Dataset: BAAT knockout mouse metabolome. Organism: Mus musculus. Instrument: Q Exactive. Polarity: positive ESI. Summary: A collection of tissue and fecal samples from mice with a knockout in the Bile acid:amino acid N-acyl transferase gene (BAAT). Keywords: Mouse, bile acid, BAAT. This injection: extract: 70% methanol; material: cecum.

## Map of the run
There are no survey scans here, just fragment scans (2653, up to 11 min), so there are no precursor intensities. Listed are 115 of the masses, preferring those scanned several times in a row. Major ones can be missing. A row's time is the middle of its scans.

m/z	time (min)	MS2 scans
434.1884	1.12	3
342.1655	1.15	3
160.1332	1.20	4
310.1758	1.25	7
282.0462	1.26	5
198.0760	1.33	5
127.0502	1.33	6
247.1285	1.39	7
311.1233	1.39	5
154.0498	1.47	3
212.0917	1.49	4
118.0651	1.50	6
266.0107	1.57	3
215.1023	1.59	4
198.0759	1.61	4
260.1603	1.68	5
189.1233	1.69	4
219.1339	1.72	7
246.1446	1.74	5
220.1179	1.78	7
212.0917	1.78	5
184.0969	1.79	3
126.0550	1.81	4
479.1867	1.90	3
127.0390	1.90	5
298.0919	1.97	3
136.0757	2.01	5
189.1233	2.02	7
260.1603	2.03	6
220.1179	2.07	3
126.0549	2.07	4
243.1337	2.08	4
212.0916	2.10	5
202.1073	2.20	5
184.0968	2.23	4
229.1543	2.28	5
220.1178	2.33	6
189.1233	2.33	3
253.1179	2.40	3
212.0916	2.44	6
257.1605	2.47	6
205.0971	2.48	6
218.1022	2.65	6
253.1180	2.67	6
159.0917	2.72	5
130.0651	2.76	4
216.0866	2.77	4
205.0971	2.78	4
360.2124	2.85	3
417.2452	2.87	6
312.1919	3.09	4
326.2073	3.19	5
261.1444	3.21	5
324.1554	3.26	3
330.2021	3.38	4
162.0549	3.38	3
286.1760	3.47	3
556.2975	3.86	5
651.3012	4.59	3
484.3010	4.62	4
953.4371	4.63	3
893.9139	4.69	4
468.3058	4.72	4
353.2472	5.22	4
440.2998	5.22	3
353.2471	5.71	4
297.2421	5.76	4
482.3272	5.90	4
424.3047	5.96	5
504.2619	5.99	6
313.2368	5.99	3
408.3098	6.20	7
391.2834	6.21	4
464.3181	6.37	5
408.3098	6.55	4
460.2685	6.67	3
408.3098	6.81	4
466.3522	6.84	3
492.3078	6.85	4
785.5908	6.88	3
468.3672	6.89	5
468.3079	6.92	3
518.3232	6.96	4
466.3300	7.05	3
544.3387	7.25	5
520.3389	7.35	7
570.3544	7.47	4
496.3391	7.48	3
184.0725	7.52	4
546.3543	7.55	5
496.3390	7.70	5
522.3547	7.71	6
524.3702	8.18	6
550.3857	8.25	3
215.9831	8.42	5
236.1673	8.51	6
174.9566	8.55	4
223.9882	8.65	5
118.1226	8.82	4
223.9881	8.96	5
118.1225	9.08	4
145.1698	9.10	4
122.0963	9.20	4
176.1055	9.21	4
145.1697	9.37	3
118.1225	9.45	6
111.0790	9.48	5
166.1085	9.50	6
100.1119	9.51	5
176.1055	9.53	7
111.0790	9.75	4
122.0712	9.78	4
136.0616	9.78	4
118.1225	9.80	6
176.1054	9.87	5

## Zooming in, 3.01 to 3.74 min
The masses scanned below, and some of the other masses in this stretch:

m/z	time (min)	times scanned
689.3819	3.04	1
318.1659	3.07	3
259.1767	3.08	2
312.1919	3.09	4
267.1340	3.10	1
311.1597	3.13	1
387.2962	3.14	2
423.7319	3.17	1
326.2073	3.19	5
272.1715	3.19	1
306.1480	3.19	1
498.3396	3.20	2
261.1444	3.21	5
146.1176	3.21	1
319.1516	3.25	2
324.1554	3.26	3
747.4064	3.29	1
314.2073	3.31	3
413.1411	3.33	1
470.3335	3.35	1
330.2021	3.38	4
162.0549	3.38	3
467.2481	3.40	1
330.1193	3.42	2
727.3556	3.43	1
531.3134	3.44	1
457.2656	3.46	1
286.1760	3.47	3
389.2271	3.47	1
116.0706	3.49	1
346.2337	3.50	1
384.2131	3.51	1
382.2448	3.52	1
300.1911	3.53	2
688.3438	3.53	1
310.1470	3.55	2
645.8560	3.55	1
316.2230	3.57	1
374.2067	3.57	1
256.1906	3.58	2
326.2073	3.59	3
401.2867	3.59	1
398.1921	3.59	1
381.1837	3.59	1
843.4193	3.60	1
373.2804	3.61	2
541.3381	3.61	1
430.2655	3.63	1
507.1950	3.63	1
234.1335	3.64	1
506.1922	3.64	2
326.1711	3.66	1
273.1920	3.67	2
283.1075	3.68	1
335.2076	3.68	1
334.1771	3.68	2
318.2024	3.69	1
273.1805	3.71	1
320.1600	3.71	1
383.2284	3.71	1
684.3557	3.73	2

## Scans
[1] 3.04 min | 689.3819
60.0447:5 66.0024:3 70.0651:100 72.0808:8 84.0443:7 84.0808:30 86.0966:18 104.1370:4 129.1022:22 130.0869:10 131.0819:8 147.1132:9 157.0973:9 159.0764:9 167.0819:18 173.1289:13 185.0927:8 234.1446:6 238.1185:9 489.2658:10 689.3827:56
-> Low-mass fragments fit 159.0764 C6H11N2O3+, 157.0973 C7H13N2O2+, 129.1022 C6H13N2O+, 86.0966 C5H12N+, 84.0808 C5H10N+, 84.0443 C4H6NO+, 72.0808 C4H10N+, 70.0651 C4H8N+, 60.0447 C2H6NO+. Possible markers: 86.0966 (leucine or isoleucine immonium), 84.0808 (lysine or pipecolate immonium), 70.0651 (proline immonium). No formula scored well. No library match.

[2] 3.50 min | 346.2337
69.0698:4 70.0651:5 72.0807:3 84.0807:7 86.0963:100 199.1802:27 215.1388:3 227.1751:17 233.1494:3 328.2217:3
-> [M+H]+ of C16H31N3O5; a weak lead is Leu-Leu-Thr, CC(C)CC(N)C(=O)NC(CC(C)C)C(=O)NC(C(=O)O)C(C)O or something close to it. Confidence 0.51. Class: Polypeptides.
Peaks: m/z 69.0698 C5H9+; m/z 70.0651 C4H8N+; m/z 84.0807 C5H10N+; m/z 86.0963 C5H12N+; m/z 199.1802 C11H23N2O+; m/z 227.1751 C12H23N2O2+

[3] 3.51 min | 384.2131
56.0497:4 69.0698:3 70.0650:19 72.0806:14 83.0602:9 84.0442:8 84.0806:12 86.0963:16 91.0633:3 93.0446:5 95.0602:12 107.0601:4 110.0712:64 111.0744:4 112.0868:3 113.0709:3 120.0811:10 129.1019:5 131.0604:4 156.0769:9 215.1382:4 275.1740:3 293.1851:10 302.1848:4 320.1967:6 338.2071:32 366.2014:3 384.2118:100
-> Ion C18H30N3O6+, likely [M+H]+ of C18H29N3O6; structure open. Confidence 0.76.
Candidates for C18H29N3O6 [M+H]+, with the chance of each: 0.12 O=C(O)CCCCCCCCCC(O)C(=O)NC(Cc1cnc[nH]1)C(=O)O (in silico); 0.03 O=C(CCCCCCCC(=O)OCCCO)NC(Cc1c[nH]cn1)C(=O)O (in silico); 0.85 something else
Peaks: m/z 56.0497 C3H6N+; m/z 69.0698 C5H9+; m/z 70.0650 C4H8N+; m/z 72.0806 C4H10N+; m/z 83.0602 C4H7N2+; m/z 84.0442 C4H6NO+; m/z 84.0806 C5H10N+; m/z 86.0963 C5H12N+; m/z 93.0446 C5H5N2+; m/z 95.0602 C5H7N2+; m/z 107.0601 C6H7N2+; m/z 110.0712 C5H8N3+; m/z 112.0868 C5H10N3+; m/z 113.0709 C5H9N2O+; m/z 120.0811 C8H10N+; m/z 129.1019 C6H13N2O+; m/z 131.0604 C8H7N2+; m/z 156.0769 C6H10N3O2+; m/z 215.1382 C10H19N2O3+; m/z 275.1740 C16H23N2O2+; m/z 293.1851 C16H25N2O3+ (loss of C2H5NO3); m/z 302.1848 C17H24N3O2+; m/z 320.1967 C17H26N3O3+ (loss of CH2O2 + H2O); m/z 338.2071 C17H28N3O4+ (loss of CH2O2); m/z 366.2014 C18H28N3O5+ (loss of H2O); m/z 384.2118 C18H30N3O6+ precursor

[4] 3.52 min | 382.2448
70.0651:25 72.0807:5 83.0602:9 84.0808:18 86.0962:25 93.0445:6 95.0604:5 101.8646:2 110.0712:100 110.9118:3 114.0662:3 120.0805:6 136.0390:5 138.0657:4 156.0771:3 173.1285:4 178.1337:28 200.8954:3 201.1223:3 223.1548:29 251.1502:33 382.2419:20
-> Ion C18H32N5O4+, likely [M+H]+ of C18H31N5O4; structure open. Confidence 0.95. Class: Polypeptides.
Candidates for C18H31N5O4 [M+H]+, with the chance of each: 0.15 CC(C)CC(N)C(=O)NC(Cc1cnc[nH]1)C(=O)NC(CC(C)C)C(=O)O; 0.09 CCC(C)C(NC(=O)C(Cc1cnc[nH]1)NC(=O)C(N)CC(C)C)C(=O)O; 0.05 CCC(C)C(N)C(=O)NC(Cc1cnc[nH]1)C(=O)NC(CC(C)C)C(=O)O; 0.04 CCC(C)C(N)C(=O)NC(Cc1cnc[nH]1)C(=O)NC(C(=O)O)C(C)CC; 0.67 something else
Peaks: m/z 70.0651 C4H8N+; m/z 72.0807 C4H10N+; m/z 83.0602 C4H7N2+; m/z 84.0808 C5H10N+; m/z 86.0962 C5H12N+; m/z 93.0445 C5H5N2+; m/z 95.0604 C5H7N2+; m/z 110.0712 C5H8N3+; m/z 120.0805 C8H10N+; m/z 136.0390 C7H6NO2+; m/z 138.0657 C6H8N3O+; m/z 173.1285 C8H17N2O2+; m/z 178.1337 C10H16N3+; m/z 223.1548 C11H19N4O+; m/z 251.1502 C12H19N4O2+; m/z 382.2419 C18H32N5O4+ precursor

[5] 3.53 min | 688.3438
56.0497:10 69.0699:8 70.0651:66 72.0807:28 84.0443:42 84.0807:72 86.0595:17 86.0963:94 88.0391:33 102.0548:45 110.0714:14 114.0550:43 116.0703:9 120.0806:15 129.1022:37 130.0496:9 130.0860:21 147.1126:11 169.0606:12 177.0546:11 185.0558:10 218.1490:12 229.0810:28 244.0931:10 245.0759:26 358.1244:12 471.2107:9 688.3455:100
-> Best ion formula, uncertain: C28H50N9O9S+. This ion alone may not settle the call. Confidence 0.65.
Peaks: m/z 56.0497 C3H6N+; m/z 69.0699 C5H9+; m/z 70.0651 C4H8N+; m/z 72.0807 C4H10N+; m/z 84.0443 C4H6NO+; m/z 84.0807 C5H10N+; m/z 86.0595 C4H8NO+; m/z 86.0963 C5H12N+; m/z 88.0391 C3H6NO2+; m/z 102.0548 C4H8NO2+; m/z 110.0714 C5H8N3+; m/z 114.0550 C5H8NO2+; m/z 116.0703 C5H10NO2+; m/z 120.0806 C8H10N+; m/z 129.1022 C6H13N2O+; m/z 130.0496 C5H8NO3+; m/z 130.0860 C6H12NO2+; m/z 147.1126 C6H15N2O2+; m/z 169.0606 C7H9N2O3+; m/z 185.0558 C7H9N2O4+; m/z 218.1490 C9H20N3O3+; m/z 229.0810 C9H13N2O5+; m/z 245.0759 C9H13N2O6+; m/z 688.3455 C28H50N9O9S+ precursor

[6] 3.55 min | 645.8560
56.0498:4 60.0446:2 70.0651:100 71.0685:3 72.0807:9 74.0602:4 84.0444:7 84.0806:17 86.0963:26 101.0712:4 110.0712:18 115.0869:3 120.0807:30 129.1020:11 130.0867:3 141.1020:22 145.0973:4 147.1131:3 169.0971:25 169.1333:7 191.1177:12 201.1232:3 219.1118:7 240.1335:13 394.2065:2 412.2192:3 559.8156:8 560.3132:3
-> Low-mass fragments fit 169.1333 C9H17N2O+, 169.0971 C8H13N2O2+, 141.1020 C7H13N2O+, 129.1020 C6H13N2O+, 120.0807 C8H10N+, 110.0712 C5H8N3+, 86.0963 C5H12N+, 84.0806 C5H10N+, 84.0444 C4H6NO+, 72.0807 C4H10N+, 70.0651 C4H8N+. Possible markers: 120.0807 (phenylalanine immonium), 110.0712 (histidine immonium), 86.0963 (leucine or isoleucine immonium). No formula scored well. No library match.

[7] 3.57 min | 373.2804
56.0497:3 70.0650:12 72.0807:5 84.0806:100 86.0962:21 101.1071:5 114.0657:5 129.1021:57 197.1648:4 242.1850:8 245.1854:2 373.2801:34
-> [M+H]+ of C18H36N4O4; a weak lead is Leu-Lys-Leu, CC(C)CC(N)C(=O)NC(CCCCN)C(=O)NC(CC(C)C)C(=O)O or something close to it. Confidence 0.52. Class: Polypeptides.
Peaks: m/z 70.0650 C4H8N+; m/z 72.0807 C4H10N+; m/z 84.0806 C5H10N+; m/z 86.0962 C5H12N+; m/z 101.1071 C5H13N2+; m/z 114.0657 C4H8N3O+; m/z 129.1021 C6H13N2O+; m/z 197.1648 C11H21N2O+; m/z 242.1850 C12H24N3O2+; m/z 373.2801 C18H37N4O4+ precursor

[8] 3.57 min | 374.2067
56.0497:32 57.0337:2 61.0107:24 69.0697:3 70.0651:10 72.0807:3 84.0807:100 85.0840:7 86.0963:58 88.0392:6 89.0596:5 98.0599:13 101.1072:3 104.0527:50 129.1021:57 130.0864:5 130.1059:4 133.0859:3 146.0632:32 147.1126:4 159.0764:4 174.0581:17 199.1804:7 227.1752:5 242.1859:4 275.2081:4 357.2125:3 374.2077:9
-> Low-mass fragments fit 130.0864 C6H12NO2+, 129.1021 C6H13N2O+, 98.0599 C5H8NO+, 89.0596 C4H9O2+, 88.0392 C3H6NO2+, 86.0963 C5H12N+, 84.0807 C5H10N+, 70.0651 C4H8N+, 56.0497 C3H6N+. Possible markers: 86.0963 (leucine or isoleucine immonium), 84.0807 (lysine or pipecolate immonium). Formula candidates: C20H28N3O4+, score 0.17. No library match.

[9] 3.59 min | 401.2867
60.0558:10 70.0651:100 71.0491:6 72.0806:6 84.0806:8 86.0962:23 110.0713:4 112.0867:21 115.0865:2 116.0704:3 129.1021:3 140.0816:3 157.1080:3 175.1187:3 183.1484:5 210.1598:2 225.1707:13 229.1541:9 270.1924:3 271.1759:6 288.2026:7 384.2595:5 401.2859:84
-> [M+H]+ of C18H36N6O4; a weak lead is Arg-Ile-Ile, CCC(C)C(NC(=O)C(NC(=O)C(N)CCCN=C(N)N)C(C)CC)C(=O)O or something close to it. Confidence 0.52. Class: Polypeptides.
Candidates for C18H36N6O4 [M+H]+, with the chance of each: 0.10 Arg-Ile-Ile, CCC(C)C(NC(=O)C(NC(=O)C(N)CCCN=C(N)N)C(C)CC)C(=O)O; 0.05 Arg-Leu-Leu, CC(C)CC(NC(=O)C(CC(C)C)NC(=O)C(N)CCCN=C(N)N)C(=O)O; 0.04 Arg-Leu-Ile, CCC(C)C(NC(=O)C(CC(C)C)NC(=O)C(N)CCCN=C(N)N)C(=O)O; 0.81 something else
Peaks: m/z 70.0651 C4H8N+; m/z 71.0491 C4H7O+; m/z 72.0806 C4H10N+; m/z 84.0806 C5H10N+; m/z 86.0962 C5H12N+; m/z 112.0867 C5H10N3+; m/z 183.1484 C10H19N2O+; m/z 225.1707 C11H21N4O+; m/z 229.1541 C11H21N2O3+; m/z 271.1759 C12H23N4O3+; m/z 288.2026 C12H26N5O3+; m/z 384.2595 C18H34N5O4+ (loss of NH3); m/z 401.2859 C18H37N6O4+ precursor

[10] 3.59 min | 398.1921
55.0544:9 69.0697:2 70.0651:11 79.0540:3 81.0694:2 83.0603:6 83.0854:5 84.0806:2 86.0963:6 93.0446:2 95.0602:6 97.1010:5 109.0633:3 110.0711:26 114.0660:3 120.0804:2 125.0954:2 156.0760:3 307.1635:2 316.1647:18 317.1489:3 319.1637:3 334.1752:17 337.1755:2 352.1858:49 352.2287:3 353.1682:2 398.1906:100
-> Best ion formula, uncertain: C18H28N3O7+. Confidence 0.52.
Peaks: m/z 55.0544 C4H7+; m/z 69.0697 C5H9+; m/z 70.0651 C4H8N+; m/z 79.0540 C6H7+; m/z 81.0694 C6H9+; m/z 83.0603 C4H7N2+; m/z 83.0854 C6H11+; m/z 84.0806 C5H10N+; m/z 86.0963 C5H12N+; m/z 93.0446 C5H5N2+; m/z 95.0602 C5H7N2+; m/z 97.1010 C7H13+; m/z 110.0711 C5H8N3+; m/z 114.0660 C4H8N3O+; m/z 120.0804 C8H10N+; m/z 156.0760 C6H10N3O2+; m/z 307.1635 C16H23N2O4+ (loss of C2H5NO3); m/z 316.1647 C17H22N3O3+; m/z 317.1489 C17H21N2O4+; m/z 319.1637 C17H23N2O4+ (loss of CH5NO3); m/z 334.1752 C17H24N3O4+ (loss of CH2O2 + H2O); m/z 337.1755 C17H25N2O5+ (loss of CH3NO2); m/z 352.1858 C17H26N3O5+ (loss of CH2O2); m/z 398.1906 C18H28N3O7+ precursor

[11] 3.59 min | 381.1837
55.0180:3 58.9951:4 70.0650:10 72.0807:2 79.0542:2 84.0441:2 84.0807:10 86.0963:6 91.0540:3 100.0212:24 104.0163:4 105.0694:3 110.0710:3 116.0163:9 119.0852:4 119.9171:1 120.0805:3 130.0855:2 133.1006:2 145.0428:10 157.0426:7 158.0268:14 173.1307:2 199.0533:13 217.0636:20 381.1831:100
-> Formula candidates: C19H29N2O4S+, score 0.64. If right, neutral C19H28N2O4S, [M+H]+. Assuming C19H29N2O4S+: assigned ions: 217.0636 C8H13N2O3S+, 158.0268 C6H8NO2S+, 157.0426 C6H9N2OS+, 145.0428 C5H9N2OS+, 133.1006 C10H13+, 130.0855 C6H12NO2+, 120.0805 C8H10N+, 119.0852 C9H11+, 116.0163 C4H6NOS+, 105.0694 C8H9+, 104.0163 C3H6NOS+, 100.0212 C4H6NS+, 91.0540 C7H7+, 86.0963 C5H12N+, 84.0807 C5H10N+, 84.0441 C4H6NO+, 79.0542 C6H7+, 72.0807 C4H10N+, 70.0650 C4H8N+, 58.9951 C2H3S+, 55.0180 C3H3O+. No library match.

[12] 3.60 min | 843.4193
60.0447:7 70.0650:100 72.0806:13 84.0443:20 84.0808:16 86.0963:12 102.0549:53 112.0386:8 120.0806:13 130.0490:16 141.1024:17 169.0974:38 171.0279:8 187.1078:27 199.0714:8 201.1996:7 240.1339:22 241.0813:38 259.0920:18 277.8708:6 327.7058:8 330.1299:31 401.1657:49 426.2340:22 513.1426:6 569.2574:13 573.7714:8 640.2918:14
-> Best ion formula, uncertain: C35H59N10O14+. This ion alone may not settle the call. Confidence 0.67.
Peaks: m/z 60.0447 C2H6NO+; m/z 70.0650 C4H8N+; m/z 72.0806 C4H10N+; m/z 84.0443 C4H6NO+; m/z 84.0808 C5H10N+; m/z 86.0963 C5H12N+; m/z 102.0549 C4H8NO2+; m/z 112.0386 C5H6NO2+; m/z 120.0806 C8H10N+; m/z 130.0490 C5H8NO3+; m/z 141.1024 C7H13N2O+; m/z 169.0974 C8H13N2O2+; m/z 171.0279 C7H7O5+; m/z 187.1078 C8H15N2O3+; m/z 199.0714 C8H11N2O4+; m/z 240.1339 C11H18N3O3+; m/z 241.0813 C10H13N2O5+; m/z 259.0920 C10H15N2O6+

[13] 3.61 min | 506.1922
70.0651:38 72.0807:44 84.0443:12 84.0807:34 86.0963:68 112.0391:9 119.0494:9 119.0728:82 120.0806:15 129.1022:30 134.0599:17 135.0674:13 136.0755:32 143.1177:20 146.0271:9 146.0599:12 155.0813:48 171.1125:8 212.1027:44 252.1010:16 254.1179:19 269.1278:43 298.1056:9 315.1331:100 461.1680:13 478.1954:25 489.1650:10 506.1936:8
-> Best ion formula, uncertain: C27H28N3O7+. Confidence 0.76. Class: Carboxylic acids and derivatives.
Candidates for C27H27N3O7 [M+H]+, with the chance of each: 0.12 NC1Cc2ccc(O)c(c2)Oc2ccc(cc2)CC(C(=O)O)NC(=O)C(Cc2ccc(O)cc2)NC1=O (in silico); 0.88 something else
Peaks: m/z 70.0651 C4H8N+; m/z 72.0807 C4H10N+; m/z 84.0443 C4H6NO+; m/z 84.0807 C5H10N+; m/z 86.0963 C5H12N+; m/z 112.0391 C5H6NO2+; m/z 119.0494 C8H7O+; m/z 119.0728 C8H9N+•; m/z 120.0806 C8H10N+; m/z 129.1022 C6H13N2O+; m/z 134.0599 C8H8NO+; m/z 135.0674 C8H9NO+•; m/z 136.0755 C8H10NO+; m/z 143.1177 C7H15N2O+; m/z 146.0599 C9H8NO+; m/z 155.0813 C7H11N2O2+; m/z 171.1125 C8H15N2O2+; m/z 212.1027 C9H14N3O3+; m/z 252.1010 C16H14NO2+; m/z 254.1179 C16H16NO2+; m/z 269.1278 C16H17N2O2+; m/z 298.1056 C17H16NO4+; m/z 315.1331 C17H19N2O4+; m/z 461.1680 C26H25N2O6+ (loss of CH3NO); m/z 478.1954 C26H28N3O6+ (loss of CO); m/z 489.1650 C27H25N2O7+ (loss of NH3); m/z 506.1936 C27H28N3O7+ precursor

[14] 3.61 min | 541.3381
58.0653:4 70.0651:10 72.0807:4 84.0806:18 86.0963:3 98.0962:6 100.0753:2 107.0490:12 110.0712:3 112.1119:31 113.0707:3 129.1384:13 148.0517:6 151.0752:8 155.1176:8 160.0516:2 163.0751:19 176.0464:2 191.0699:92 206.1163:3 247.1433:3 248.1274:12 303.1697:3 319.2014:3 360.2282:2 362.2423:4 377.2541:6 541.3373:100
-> Ion C30H45N4O5+, likely [M+H]+ of C30H44N4O5; structure open. Confidence 0.89.
Peaks: m/z 58.0653 C3H8N+; m/z 70.0651 C4H8N+; m/z 72.0807 C4H10N+; m/z 84.0806 C5H10N+; m/z 98.0962 C6H12N+; m/z 107.0490 C7H7O+; m/z 112.1119 C7H14N+; m/z 129.1384 C7H17N2+; m/z 151.0752 C9H11O2+; m/z 155.1176 C8H15N2O+; m/z 163.0751 C10H11O2+; m/z 191.0699 C11H11O3+; m/z 248.1274 C14H18NO3+; m/z 377.2541 C20H33N4O3+; m/z 541.3373 C30H45N4O5+ precursor

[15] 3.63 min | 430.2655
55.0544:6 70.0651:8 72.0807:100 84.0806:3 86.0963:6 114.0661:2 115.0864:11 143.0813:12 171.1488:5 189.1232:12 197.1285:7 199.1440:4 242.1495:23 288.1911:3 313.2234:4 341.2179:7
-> Ion C19H36N5O6+, likely [M+H]+ of C19H35N5O6; structure open. Confidence 0.90.
Peaks: m/z 55.0544 C4H7+; m/z 70.0651 C4H8N+; m/z 72.0807 C4H10N+; m/z 86.0963 C5H12N+; m/z 115.0864 C5H11N2O+; m/z 143.0813 C6H11N2O2+; m/z 171.1488 C9H19N2O+; m/z 189.1232 C8H17N2O3+; m/z 197.1285 C10H17N2O2+; m/z 199.1440 C10H19N2O2+; m/z 242.1495 C11H20N3O3+; m/z 313.2234 C15H29N4O3+; m/z 341.2179 C16H29N4O4+ (loss of C3H7NO2)

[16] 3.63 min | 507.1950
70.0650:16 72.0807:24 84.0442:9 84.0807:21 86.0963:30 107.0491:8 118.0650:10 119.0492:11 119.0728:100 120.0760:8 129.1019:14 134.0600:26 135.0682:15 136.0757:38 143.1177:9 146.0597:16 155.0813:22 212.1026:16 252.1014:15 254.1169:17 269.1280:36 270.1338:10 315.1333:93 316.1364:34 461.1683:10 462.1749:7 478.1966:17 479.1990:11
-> Best ion formula, uncertain: C27H28N3O7+. The selected precursor is its M+1 isotope peak. Confidence 0.71.

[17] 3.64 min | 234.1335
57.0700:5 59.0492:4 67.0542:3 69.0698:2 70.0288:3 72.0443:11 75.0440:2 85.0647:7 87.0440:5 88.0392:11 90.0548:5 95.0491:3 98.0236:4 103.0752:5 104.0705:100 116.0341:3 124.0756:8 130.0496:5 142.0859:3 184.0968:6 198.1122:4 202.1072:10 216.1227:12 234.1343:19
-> Tentatively Methyl pantothenate, COC(=O)CCNC(=O)C(O)C(C)(C)CO (C10H19NO5, [M+H]+). Confidence 0.65. Class: Carboxylic acids and derivatives.
Candidates for C10H19NO5 [M+H]+, with the chance of each: 0.65 Methyl pantothenate, COC(=O)CCNC(=O)C(O)C(C)(C)CO; 0.35 something else
Peaks: m/z 57.0700 C4H9+; m/z 59.0492 C3H7O+; m/z 72.0443 C3H6NO+; m/z 85.0647 C5H9O+; m/z 87.0440 C4H7O2+; m/z 88.0392 C3H6NO2+; m/z 90.0548 C3H8NO2+; m/z 98.0236 C4H4NO2+; m/z 103.0752 C5H11O2+; m/z 104.0705 C4H10NO2+; m/z 124.0756 C7H10NO+; m/z 130.0496 C5H8NO3+; m/z 184.0968 C9H14NO3+; m/z 202.1072 C9H16NO4+ (loss of CH4O); m/z 216.1227 C10H18NO4+ (loss of H2O); m/z 234.1343 C10H20NO5+ precursor

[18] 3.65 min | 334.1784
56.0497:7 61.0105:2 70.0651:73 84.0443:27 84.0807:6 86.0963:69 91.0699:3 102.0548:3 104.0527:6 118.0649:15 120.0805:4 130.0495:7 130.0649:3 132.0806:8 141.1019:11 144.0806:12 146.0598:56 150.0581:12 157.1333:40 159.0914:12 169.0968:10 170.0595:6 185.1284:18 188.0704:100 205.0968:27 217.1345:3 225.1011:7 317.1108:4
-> Ion C14H28N3O4S+, likely [M+H]+ of C14H27N3O4S; structure open. Confidence 0.97.
Candidates for C14H27N3O4S [M+H]+, with the chance of each: 0.47 Ala-Ile-Met, CCC(C)C(NC(=O)C(C)N)C(=O)NC(CCSC)C(=O)O; 0.53 something else
Peaks: m/z 56.0497 C3H6N+; m/z 70.0651 C4H8N+; m/z 84.0443 C4H6NO+; m/z 84.0807 C5H10N+; m/z 86.0963 C5H12N+; m/z 104.0527 C4H10NS+; m/z 118.0649 C8H8N+; m/z 120.0805 C8H10N+; m/z 130.0495 C5H8NO3+; m/z 132.0806 C9H10N+; m/z 141.1019 C7H13N2O+; m/z 144.0806 C10H10N+; m/z 146.0598 C9H8NO+; m/z 150.0581 C5H12NO2S+; m/z 157.1333 C8H17N2O+; m/z 159.0914 C10H11N2+; m/z 169.0968 C8H13N2O2+; m/z 185.1284 C9H17N2O2+; m/z 205.0968 C11H13N2O2+

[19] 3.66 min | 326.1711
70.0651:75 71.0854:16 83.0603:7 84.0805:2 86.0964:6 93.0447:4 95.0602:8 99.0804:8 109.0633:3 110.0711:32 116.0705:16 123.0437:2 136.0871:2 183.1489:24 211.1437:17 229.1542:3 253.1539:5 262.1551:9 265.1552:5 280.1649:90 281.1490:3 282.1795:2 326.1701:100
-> Best ion formula, uncertain: C15H24N3O5+. This scan alone may not settle the call. Confidence 0.85.
Peaks: m/z 70.0651 C4H8N+; m/z 71.0854 C5H11+; m/z 83.0603 C4H7N2+; m/z 86.0964 C5H12N+; m/z 93.0447 C5H5N2+; m/z 95.0602 C5H7N2+; m/z 99.0804 C6H11O+; m/z 110.0711 C5H8N3+; m/z 116.0705 C5H10NO2+; m/z 183.1489 C10H19N2O+; m/z 211.1437 C11H19N2O2+; m/z 253.1539 C13H21N2O3+ (loss of C2H3NO2); m/z 262.1551 C14H20N3O2+ (loss of CH2O2 + H2O); m/z 265.1552 C14H21N2O3+ (loss of CH3NO2); m/z 280.1649 C14H22N3O3+ (loss of CH2O2); m/z 326.1701 C15H24N3O5+ precursor

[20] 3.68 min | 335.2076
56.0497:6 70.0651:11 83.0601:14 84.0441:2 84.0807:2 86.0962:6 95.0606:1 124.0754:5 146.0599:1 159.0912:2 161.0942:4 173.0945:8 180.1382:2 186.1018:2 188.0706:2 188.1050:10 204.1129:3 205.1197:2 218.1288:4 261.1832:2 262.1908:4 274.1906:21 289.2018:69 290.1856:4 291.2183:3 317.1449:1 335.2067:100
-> Precursor loses CH2O2 to 289.2018. Formula candidates: C17H27N4O3+, score 0.76. If right, neutral C17H26N4O3, [M+H]+. Assuming C17H27N4O3+: assigned ions: 291.2183 C16H27N4O+, 290.1856 C16H24N3O2+, 289.2018 C16H25N4O+, 274.1906 C16H24N3O+, 262.1908 C15H24N3O+, 218.1288 C12H16N3O+, 204.1129 C11H14N3O+, 124.0754 C7H10NO+, 86.0962 C5H12N+, 83.0601 C4H7N2+, 70.0651 C4H8N+, 56.0497 C3H6N+. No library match.

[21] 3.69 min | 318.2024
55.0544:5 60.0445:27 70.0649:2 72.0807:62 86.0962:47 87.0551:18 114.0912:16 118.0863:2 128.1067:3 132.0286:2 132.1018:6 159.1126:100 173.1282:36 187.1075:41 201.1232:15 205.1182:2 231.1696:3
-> Ion C14H28N3O5+, likely [M+H]+ of C14H27N3O5; structure open. Confidence 1.00. Class: Carboxylic acids and derivatives.
Candidates for C14H27N3O5 [M+H]+, with the chance of each: 0.20 Ser-Val-Ile, CCC(C)C(NC(=O)C(NC(=O)C(N)CO)C(C)C)C(=O)O; 0.15 Ser-Val-Leu, CC(C)CC(NC(=O)C(NC(=O)C(N)CO)C(C)C)C(=O)O; 0.07 Ser-Leu-Val, CC(C)CC(NC(=O)C(N)CO)C(=O)NC(C(=O)O)C(C)C; 0.58 something else
Peaks: m/z 55.0544 C4H7+; m/z 60.0445 C2H6NO+; m/z 72.0807 C4H10N+; m/z 86.0962 C5H12N+; m/z 87.0551 C3H7N2O+; m/z 114.0912 C6H12NO+; m/z 132.1018 C6H14NO2+; m/z 159.1126 C7H15N2O2+; m/z 173.1282 C8H17N2O2+; m/z 187.1075 C8H15N2O3+; m/z 201.1232 C9H17N2O3+

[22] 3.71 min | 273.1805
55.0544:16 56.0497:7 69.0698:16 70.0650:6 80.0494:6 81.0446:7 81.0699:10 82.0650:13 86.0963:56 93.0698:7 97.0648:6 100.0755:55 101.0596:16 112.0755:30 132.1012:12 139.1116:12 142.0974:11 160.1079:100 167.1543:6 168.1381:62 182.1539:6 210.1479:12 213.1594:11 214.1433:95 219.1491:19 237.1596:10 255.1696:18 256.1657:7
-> Precursor loses H2O to 255.1696, 2 H2O to 237.1596, 3 H2O to 219.1491, C2H4O2 to 213.1594. Low-mass fragments fit 168.1381 C10H18NO+, 167.1543 C10H19N2+, 139.1116 C9H15O+, 112.0755 C6H10NO+, 101.0596 C5H9O2+, 100.0755 C5H10NO+, 97.0648 C6H9O+, 93.0698 C7H9+, 86.0963 C5H12N+, 82.0650 C5H8N+, 81.0699 C6H9+, 81.0446 C4H5N2+, 80.0494 C5H6N+, 70.0650 C4H8N+, 69.0698 C5H9+, 56.0497 C3H6N+, 55.0544 C4H7+. Possible markers: 86.0963 (leucine or isoleucine immonium). No formula scored well. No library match.

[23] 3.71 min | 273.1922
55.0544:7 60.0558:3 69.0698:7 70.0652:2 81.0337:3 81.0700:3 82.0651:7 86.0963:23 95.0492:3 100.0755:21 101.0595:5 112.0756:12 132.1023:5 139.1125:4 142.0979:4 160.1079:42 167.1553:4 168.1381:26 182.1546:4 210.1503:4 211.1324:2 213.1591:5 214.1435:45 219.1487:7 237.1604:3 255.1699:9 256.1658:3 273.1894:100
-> Formula candidates: C12H25N4O3+, score 0.82. If right, neutral C12H24N4O3, [M+H]+. Assuming C12H25N4O3+: fragment formulas: 256.1658 C12H22N3O3+, 214.1435 C11H20NO3+, 213.1591 C11H21N2O2+, 182.1546 C11H20NO+, 168.1381 C10H18NO+, 160.1079 C6H14N3O2+, 142.0979 C6H12N3O+, 139.1125 C9H15O+, 132.1023 C6H14NO2+, 112.0756 C6H10NO+, 101.0595 C5H9O2+, 100.0755 C5H10NO+, 95.0492 C6H7O+, 86.0963 C5H12N+, 82.0651 C5H8N+, 81.0700 C6H9+, 81.0337 C5H5O+, 70.0652 C4H8N+, 69.0698 C5H9+, 55.0544 C4H7+. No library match.

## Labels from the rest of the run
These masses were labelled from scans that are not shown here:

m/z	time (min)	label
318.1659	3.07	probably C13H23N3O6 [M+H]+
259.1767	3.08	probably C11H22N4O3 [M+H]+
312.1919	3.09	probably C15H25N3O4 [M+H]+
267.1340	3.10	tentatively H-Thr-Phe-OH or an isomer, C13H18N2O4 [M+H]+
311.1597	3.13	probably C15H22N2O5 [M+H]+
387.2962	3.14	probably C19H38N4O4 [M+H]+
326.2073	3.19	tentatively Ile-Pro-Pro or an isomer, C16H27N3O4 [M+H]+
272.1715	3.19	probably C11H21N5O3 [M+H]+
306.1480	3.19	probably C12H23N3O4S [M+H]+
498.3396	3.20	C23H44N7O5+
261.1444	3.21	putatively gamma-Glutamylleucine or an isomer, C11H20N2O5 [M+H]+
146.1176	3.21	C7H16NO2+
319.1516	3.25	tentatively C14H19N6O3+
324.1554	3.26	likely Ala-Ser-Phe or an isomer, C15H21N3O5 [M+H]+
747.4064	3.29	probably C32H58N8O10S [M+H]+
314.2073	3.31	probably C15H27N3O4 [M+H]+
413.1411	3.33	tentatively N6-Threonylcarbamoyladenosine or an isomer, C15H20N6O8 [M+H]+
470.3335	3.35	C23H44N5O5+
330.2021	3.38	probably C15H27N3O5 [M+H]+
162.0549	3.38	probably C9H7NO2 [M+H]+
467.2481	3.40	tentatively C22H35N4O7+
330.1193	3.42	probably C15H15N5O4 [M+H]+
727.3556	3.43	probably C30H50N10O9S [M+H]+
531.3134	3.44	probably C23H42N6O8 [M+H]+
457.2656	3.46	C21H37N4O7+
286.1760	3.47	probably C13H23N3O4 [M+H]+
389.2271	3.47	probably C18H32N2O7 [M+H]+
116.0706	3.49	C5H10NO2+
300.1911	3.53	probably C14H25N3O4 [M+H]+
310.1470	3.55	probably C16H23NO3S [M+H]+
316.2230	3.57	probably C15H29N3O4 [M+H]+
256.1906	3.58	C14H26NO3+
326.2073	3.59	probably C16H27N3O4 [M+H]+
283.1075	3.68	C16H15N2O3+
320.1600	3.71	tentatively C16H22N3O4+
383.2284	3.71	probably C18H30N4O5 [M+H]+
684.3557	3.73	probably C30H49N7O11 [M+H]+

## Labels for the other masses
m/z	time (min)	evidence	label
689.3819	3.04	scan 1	no label
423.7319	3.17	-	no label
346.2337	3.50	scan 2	tentatively Leu-Leu-Thr or an isomer, C16H31N3O5 [M+H]+
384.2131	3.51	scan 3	probably C18H29N3O6 [M+H]+
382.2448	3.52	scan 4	probably C18H31N5O4 [M+H]+
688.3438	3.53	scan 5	tentatively C28H50N9O9S+
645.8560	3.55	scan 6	no label
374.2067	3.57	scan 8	no label
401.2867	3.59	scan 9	tentatively Arg-Ile-Ile or an isomer, C18H36N6O4 [M+H]+
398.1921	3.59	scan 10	tentatively C18H28N3O7+
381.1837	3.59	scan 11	no label
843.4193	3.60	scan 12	tentatively C35H59N10O14+
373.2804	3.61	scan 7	tentatively Leu-Lys-Leu or an isomer, C18H36N4O4 [M+H]+
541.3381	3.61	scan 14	probably C30H44N4O5 [M+H]+
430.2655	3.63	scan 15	probably C19H35N5O6 [M+H]+
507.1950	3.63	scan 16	perhaps an isotope peak of C27H28N3O7+
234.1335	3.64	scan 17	tentatively Methyl pantothenate, C10H19NO5 [M+H]+
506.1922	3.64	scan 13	tentatively C27H28N3O7+
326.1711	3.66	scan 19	tentatively C15H24N3O5+
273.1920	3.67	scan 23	no label
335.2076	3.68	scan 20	no label
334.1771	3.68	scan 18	probably C14H27N3O4S [M+H]+
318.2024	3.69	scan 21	probably C14H27N3O5 [M+H]+
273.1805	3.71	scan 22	no label